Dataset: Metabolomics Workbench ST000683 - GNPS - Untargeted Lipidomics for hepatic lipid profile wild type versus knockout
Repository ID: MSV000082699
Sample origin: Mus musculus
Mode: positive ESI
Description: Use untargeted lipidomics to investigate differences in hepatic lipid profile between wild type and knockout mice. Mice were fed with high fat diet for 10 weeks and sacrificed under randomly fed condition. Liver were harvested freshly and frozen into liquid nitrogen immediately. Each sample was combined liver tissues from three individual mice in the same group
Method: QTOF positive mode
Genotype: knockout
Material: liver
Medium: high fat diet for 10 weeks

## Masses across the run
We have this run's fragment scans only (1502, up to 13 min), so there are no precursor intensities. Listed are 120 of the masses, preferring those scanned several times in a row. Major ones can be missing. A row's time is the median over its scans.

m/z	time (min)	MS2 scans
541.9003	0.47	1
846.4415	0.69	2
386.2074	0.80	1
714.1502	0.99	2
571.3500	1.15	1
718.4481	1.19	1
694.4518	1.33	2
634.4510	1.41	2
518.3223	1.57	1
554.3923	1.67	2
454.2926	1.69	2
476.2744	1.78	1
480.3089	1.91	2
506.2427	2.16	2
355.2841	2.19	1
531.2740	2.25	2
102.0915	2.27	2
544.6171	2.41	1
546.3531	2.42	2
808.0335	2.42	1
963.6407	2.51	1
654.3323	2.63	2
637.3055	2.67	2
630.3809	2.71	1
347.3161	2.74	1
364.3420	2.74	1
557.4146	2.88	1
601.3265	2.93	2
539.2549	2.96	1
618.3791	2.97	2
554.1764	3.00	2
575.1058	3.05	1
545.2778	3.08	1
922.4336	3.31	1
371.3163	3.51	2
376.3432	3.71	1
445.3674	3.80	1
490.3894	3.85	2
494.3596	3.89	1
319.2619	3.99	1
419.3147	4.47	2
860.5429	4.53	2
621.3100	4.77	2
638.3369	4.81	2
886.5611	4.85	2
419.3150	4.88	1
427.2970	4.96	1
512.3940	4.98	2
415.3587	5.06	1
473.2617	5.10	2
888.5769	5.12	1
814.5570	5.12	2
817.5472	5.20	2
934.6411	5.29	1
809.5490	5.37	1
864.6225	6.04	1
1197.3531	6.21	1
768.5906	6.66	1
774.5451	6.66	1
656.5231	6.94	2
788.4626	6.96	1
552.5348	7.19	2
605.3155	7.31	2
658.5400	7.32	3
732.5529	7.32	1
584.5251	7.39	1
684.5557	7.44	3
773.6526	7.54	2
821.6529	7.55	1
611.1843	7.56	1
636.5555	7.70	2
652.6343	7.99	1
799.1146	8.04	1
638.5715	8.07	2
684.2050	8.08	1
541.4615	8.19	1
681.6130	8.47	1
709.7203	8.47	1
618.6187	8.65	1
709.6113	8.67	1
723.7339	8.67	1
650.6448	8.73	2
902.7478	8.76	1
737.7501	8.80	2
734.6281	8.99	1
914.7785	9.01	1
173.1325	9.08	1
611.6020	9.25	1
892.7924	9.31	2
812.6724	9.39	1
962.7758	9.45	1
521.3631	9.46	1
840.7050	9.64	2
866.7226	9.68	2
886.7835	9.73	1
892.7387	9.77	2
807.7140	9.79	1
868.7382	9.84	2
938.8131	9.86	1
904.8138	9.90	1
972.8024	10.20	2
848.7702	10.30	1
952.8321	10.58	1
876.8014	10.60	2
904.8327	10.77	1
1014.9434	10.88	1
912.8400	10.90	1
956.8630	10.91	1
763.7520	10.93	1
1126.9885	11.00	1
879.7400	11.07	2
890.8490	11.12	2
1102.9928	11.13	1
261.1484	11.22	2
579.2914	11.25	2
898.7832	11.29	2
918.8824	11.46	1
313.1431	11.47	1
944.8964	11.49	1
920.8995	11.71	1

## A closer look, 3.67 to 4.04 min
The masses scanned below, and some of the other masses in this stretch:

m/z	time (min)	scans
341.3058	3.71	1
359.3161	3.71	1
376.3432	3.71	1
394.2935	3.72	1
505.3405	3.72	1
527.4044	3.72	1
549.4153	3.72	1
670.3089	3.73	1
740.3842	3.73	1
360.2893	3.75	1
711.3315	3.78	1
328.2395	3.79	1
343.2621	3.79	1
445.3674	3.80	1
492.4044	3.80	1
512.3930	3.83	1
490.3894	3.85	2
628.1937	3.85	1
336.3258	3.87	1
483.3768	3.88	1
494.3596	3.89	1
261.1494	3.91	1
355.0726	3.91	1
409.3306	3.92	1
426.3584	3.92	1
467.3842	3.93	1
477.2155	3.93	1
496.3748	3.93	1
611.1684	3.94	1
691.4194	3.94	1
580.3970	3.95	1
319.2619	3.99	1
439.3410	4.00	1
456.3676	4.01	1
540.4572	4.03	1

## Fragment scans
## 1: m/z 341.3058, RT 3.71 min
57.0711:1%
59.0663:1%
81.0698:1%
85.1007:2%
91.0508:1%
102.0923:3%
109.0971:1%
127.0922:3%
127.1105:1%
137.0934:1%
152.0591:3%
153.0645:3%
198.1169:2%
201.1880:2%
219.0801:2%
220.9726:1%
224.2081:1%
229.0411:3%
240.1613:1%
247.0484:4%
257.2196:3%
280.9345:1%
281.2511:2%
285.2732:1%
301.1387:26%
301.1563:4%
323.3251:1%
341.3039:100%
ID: Low-mass fragments fit 102.0923 C5H12NO+, 85.1007 C6H13+.

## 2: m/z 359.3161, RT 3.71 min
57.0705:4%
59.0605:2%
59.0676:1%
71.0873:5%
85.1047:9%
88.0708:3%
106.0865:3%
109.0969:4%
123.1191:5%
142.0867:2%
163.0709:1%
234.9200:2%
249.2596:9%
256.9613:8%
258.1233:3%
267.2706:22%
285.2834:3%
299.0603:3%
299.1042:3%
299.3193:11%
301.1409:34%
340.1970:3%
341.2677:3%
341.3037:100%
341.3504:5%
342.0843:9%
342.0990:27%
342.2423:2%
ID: Tentatively the lipid MG 18:0 (C21H42O4, [M+H]+). This scan alone may not settle the call.
Assigned peaks: 57.0705 C4H9+ | 341.3037 C21H41O3+ (H2O lost)

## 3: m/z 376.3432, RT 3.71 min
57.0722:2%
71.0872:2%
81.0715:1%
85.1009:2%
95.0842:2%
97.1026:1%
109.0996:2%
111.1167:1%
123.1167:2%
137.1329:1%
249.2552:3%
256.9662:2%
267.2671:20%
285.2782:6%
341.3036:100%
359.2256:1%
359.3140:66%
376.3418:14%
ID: Elutes with scan 2, and the two masses fit one molecule, C21H42O4, as [M+H]+ there and [M+NH4]+ here. So this ion is probably C21H46NO4+.
Assigned peaks: 267.2671 C18H35O+ | 285.2782 C18H37O2+ (C3H9NO2 lost) | 341.3036 C21H41O3+ (H2O + NH3 lost) | 359.3140 C21H43O4+ (NH3 lost) | 376.3418 precursor

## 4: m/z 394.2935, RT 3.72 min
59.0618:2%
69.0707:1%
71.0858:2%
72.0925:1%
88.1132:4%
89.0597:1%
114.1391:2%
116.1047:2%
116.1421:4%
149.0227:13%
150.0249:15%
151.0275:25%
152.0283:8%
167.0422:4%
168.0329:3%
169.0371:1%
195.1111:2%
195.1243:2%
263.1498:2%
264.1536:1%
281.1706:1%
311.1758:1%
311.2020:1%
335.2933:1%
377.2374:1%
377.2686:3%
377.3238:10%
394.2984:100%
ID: Neutral losses: NH3 to 377.2686. Low-mass fragments fit 71.0858 C5H11+.

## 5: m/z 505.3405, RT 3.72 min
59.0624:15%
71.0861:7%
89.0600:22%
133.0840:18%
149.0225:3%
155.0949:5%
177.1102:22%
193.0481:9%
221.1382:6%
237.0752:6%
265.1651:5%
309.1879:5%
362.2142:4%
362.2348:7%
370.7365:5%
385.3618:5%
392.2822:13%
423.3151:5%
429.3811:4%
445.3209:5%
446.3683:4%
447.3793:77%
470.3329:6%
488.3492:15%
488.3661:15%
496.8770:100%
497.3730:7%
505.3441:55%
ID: Low-mass fragments fit 89.0600 C4H9O2+, 71.0861 C5H11+. Commonly read as 89.0600 (polyethylene glycol unit), though other structures fit.

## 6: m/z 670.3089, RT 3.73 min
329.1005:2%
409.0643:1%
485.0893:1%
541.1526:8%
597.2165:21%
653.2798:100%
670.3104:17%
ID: Neutral losses: NH3 to 653.2798. Candidate ion formulas, none certain: C32H48NO14+, score 0.35.

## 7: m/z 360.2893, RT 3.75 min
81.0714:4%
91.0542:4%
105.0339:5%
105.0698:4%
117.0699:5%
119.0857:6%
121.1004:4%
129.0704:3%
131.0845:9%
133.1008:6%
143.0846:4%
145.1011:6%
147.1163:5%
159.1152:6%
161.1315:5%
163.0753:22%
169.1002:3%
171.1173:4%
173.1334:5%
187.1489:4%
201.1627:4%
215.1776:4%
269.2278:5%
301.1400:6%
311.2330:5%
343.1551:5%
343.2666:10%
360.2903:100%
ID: Composition C23H38NO2+; not identified further.
Assigned peaks: 91.0542 C7H7+ | 105.0339 C7H5O+ | 105.0698 C8H9+ | 117.0699 C9H9+ | 119.0857 C9H11+ | 121.1004 C9H13+ | 129.0704 C10H9+ | 131.0845 C10H11+ | 133.1008 C10H13+ | 143.0846 C11H11+ | 145.1011 C11H13+ | 147.1163 C11H15+ | 161.1315 C12H17+ | 163.0753 C10H11O2+ | 169.1002 C13H13+ | 171.1173 C13H15+ | 173.1334 C13H17+ | 187.1489 C14H19+ | 201.1627 C15H21+ | 269.2278 C20H29+ (C3H9NO2 lost) | 360.2903 precursor

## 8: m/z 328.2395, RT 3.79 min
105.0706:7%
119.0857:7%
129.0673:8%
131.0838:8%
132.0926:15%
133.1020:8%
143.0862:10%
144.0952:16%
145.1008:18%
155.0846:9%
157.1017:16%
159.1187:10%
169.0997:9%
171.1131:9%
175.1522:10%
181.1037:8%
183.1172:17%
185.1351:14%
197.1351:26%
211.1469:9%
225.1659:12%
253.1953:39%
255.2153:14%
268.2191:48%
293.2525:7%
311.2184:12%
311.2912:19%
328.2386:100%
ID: Neutral losses: C2H4O2 to 268.2191. Low-mass fragments fit 157.1017 C12H13+, 145.1008 C11H13+, 143.0862 C11H11+, 133.1020 C10H13+, 119.0857 C9H11+, 105.0706 C8H9+.

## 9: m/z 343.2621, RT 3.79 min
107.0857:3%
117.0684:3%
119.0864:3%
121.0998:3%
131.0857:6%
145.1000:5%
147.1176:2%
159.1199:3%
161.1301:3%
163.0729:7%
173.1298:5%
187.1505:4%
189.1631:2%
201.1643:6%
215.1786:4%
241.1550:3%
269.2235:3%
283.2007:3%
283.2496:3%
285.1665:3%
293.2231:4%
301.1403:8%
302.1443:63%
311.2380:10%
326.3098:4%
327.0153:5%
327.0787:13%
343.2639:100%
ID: Low-mass fragments fit 131.0857 C10H11+, 119.0864 C9H11+.

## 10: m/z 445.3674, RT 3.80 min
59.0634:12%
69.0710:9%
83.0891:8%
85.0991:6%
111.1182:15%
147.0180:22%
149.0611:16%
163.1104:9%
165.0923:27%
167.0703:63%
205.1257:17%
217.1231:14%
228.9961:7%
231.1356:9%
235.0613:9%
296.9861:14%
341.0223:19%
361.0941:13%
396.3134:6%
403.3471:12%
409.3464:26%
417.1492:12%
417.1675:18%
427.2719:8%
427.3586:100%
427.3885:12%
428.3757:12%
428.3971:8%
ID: Composition C29H49O3+; not identified further. This scan alone may not settle the call.

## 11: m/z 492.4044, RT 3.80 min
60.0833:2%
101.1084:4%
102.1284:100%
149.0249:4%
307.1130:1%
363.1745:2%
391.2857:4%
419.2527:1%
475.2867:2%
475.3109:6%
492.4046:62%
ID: Best ion formula, uncertain: C30H54NO4+. This scan alone may not settle the call.

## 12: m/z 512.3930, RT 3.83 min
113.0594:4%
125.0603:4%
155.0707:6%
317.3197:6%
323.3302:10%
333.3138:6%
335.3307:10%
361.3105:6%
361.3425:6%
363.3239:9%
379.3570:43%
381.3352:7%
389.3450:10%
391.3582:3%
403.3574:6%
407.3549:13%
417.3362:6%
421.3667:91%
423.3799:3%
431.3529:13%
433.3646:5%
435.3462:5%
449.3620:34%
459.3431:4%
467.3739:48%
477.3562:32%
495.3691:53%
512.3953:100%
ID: C29H54NO6+; most likely C29H50O6 as [M+NH4]+. No structure assigned.
Assigned peaks: 113.0594 C6H9O2+ | 155.0707 C8H11O3+ | 317.3197 C23H41+ | 323.3302 C22H43O+ | 333.3138 C23H41O+ | 335.3307 C23H43O+ | 361.3105 C24H41O2+ | 363.3239 C24H43O2+ | 379.3570 C25H47O2+ | 381.3352 C24H45O3+ | 403.3574 C27H47O2+ | 417.3362 C27H45O3+ | 421.3667 C27H49O3+ (C2H5NO3 lost) | 431.3529 C28H47O3+ | 435.3462 C27H47O4+ (C2H7NO2 lost) | 449.3620 C28H49O4+ (CH5NO2 lost) | 467.3739 C28H51O5+ (CH3NO lost) | 477.3562 C29H49O5+ (H2O + NH3 lost) | 495.3691 C29H51O6+ (NH3 lost) | 512.3953 precursor

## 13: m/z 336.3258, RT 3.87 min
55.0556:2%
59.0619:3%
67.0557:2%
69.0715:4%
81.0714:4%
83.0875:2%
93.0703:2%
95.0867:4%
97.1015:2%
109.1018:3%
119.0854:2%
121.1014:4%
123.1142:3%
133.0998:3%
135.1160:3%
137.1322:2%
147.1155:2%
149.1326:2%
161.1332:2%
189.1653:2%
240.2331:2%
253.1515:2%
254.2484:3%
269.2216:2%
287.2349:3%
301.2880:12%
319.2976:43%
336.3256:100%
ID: Composition C22H42NO+; not identified further.
Assigned peaks: 93.0703 C7H9+ | 97.1015 C7H13+ | 109.1018 C8H13+ | 119.0854 C9H11+ | 121.1014 C9H13+ | 135.1160 C10H15+ | 137.1322 C10H17+ | 149.1326 C11H17+ | 161.1332 C12H17+ | 240.2331 C15H30NO+ (C7H12 lost) | 254.2484 C16H32NO+ (C6H10 lost) | 301.2880 C22H37+ (H2O + NH3 lost) | 319.2976 C22H39O+ (NH3 lost) | 336.3256 precursor

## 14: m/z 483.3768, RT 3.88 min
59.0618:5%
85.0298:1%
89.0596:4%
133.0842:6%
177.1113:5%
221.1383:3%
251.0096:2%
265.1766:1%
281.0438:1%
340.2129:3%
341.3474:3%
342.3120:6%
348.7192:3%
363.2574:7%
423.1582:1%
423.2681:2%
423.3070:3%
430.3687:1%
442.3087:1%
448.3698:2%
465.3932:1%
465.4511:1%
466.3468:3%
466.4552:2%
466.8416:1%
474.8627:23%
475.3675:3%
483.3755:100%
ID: Low-mass fragments fit 89.0596 C4H9O2+. Commonly read as 89.0596 (polyethylene glycol unit), though other structures fit.

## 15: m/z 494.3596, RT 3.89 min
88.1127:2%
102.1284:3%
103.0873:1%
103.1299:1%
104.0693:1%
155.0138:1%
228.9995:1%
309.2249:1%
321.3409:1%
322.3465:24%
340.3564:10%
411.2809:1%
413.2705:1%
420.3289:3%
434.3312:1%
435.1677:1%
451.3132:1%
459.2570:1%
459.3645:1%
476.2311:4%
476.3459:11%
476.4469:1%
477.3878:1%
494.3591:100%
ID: Likely the lipid LPE O-20:1 (C25H52NO6P, [M+H]+). This scan alone may not settle the call.
Assigned peaks: 88.1127 C5H14N+ | 102.1284 C6H16N+ | 322.3465 C22H44N+ | 340.3564 C22H46NO+ | 494.3591 precursor

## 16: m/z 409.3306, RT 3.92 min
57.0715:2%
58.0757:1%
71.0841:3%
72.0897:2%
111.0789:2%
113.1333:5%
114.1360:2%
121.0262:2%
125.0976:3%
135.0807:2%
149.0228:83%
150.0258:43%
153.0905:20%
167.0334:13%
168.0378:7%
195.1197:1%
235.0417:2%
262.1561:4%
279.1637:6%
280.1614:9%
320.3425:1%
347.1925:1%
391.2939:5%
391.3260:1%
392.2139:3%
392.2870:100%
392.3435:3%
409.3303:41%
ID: Best ion formula, uncertain: C25H45O4+. This ion alone may not settle the call.

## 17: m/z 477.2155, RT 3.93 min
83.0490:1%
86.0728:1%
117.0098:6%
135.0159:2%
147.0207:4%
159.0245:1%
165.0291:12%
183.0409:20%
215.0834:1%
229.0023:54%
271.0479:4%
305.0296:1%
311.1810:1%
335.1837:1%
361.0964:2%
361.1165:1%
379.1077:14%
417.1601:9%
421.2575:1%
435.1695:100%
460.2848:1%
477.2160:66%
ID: Best ion formula, uncertain: C22H39O7P2+. Likely class: Benzene and substituted derivatives.
Assigned peaks: 229.0023 C5H11O6P2+ | 271.0479 C8H17O6P2+ | 379.1077 C15H25O7P2+ (C7H14 lost) | 417.1601 C19H31O6P2+ (C3H8O lost) | 435.1695 C19H33O7P2+ (C3H6 lost) | 477.2160 precursor

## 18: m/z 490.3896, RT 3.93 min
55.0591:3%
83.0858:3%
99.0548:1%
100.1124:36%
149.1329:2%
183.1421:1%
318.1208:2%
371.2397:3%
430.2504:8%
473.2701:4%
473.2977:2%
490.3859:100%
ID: Low-mass fragments fit 149.1329 C11H17+, 100.1124 C6H14N+, 83.0858 C6H11+. Candidate ion formulas, none certain: C30H52NO4+, score 0.36.

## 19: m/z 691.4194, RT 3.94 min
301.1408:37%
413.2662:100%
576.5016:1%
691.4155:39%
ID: Best ion formula, uncertain: C40H60NaO8+. This scan alone may not settle the call.
Assigned peaks: 301.1408 C16H22NaO4+ | 691.4155 precursor

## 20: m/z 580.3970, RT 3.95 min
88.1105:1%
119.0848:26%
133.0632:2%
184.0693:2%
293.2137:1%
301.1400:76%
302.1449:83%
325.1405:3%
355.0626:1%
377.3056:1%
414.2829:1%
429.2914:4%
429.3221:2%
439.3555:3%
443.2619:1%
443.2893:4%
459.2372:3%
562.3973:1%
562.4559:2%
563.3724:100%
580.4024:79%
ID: Neutral losses: NH3 to 563.3724. Candidate ion formulas, none certain: C29H59NO8P+, score 0.58. Under C29H59NO8P+: assigned product ions: 563.3724 C29H56O8P+, 301.1400 C11H26O7P+, 119.0848 C9H11+.

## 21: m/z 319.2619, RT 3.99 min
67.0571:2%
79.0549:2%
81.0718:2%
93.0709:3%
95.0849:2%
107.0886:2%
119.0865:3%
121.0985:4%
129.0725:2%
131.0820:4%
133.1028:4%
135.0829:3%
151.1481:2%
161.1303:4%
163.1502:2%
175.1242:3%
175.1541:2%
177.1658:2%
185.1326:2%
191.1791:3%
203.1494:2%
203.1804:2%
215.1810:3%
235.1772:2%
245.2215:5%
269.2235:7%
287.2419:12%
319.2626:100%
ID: Best ion formula, uncertain: C21H35O2+.

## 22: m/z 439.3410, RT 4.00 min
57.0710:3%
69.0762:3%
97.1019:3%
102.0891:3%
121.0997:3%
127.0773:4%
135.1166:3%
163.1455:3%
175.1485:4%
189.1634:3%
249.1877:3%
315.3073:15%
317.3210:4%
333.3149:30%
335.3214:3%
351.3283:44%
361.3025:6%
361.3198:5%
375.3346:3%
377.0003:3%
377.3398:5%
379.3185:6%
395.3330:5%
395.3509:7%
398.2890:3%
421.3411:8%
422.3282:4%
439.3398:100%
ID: Composition C26H47O5+; not identified further. This ion alone may not settle the call.

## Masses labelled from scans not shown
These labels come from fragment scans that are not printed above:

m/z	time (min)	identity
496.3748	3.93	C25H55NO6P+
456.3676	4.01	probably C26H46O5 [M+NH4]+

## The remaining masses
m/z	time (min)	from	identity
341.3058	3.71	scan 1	unlabelled
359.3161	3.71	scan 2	tentatively MG 18:0, C21H42O4 [M+H]+
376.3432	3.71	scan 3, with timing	probably [M+NH4]+ of the molecule that gives 359.3161 (tentatively MG 18:0)
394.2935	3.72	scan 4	unlabelled
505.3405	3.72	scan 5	unlabelled
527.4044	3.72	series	probably a PEG-type polymer or detergent, one of a series with steps of C2H4O
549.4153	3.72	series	probably a PEG-type polymer or detergent, one of a series with steps of C2H4O
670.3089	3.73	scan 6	unlabelled
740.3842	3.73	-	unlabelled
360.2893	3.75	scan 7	C23H38NO2+
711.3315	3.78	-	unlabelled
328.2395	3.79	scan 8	unlabelled
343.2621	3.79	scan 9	unlabelled
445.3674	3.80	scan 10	probably C29H49O3+
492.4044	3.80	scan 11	tentatively C30H54NO4+
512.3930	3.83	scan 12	probably C29H50O6 [M+NH4]+
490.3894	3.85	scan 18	unlabelled
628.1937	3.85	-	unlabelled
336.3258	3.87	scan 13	C22H42NO+
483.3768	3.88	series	probably a PEG-type polymer or detergent, one of a series with steps of C2H4O
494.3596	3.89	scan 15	likely LPE O-20:1, C25H52NO6P [M+H]+
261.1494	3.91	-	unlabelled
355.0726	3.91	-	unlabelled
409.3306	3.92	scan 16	tentatively C25H45O4+
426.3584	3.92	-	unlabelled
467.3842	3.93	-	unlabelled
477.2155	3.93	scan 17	tentatively C22H39O7P2+
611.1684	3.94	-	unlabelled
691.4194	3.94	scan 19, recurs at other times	tentatively C40H60NaO8+ (perhaps background, or a peak's tail)
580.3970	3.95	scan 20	unlabelled
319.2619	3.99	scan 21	tentatively C21H35O2+
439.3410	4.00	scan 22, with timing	probably [M+H]+ of the molecule that gives 456.3676 (C26H46O5)
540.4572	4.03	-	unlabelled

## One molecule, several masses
- At 3.71 min, 2 masses probably come from one molecule, tentatively MG 18:0 (C21H42O4): 359.3161 [M+H]+ and 376.3432 [M+NH4]+.
- At 4.01 min, 2 masses probably come from one molecule, C26H46O5: 456.3676 [M+NH4]+ and 439.3410 [M+H]+.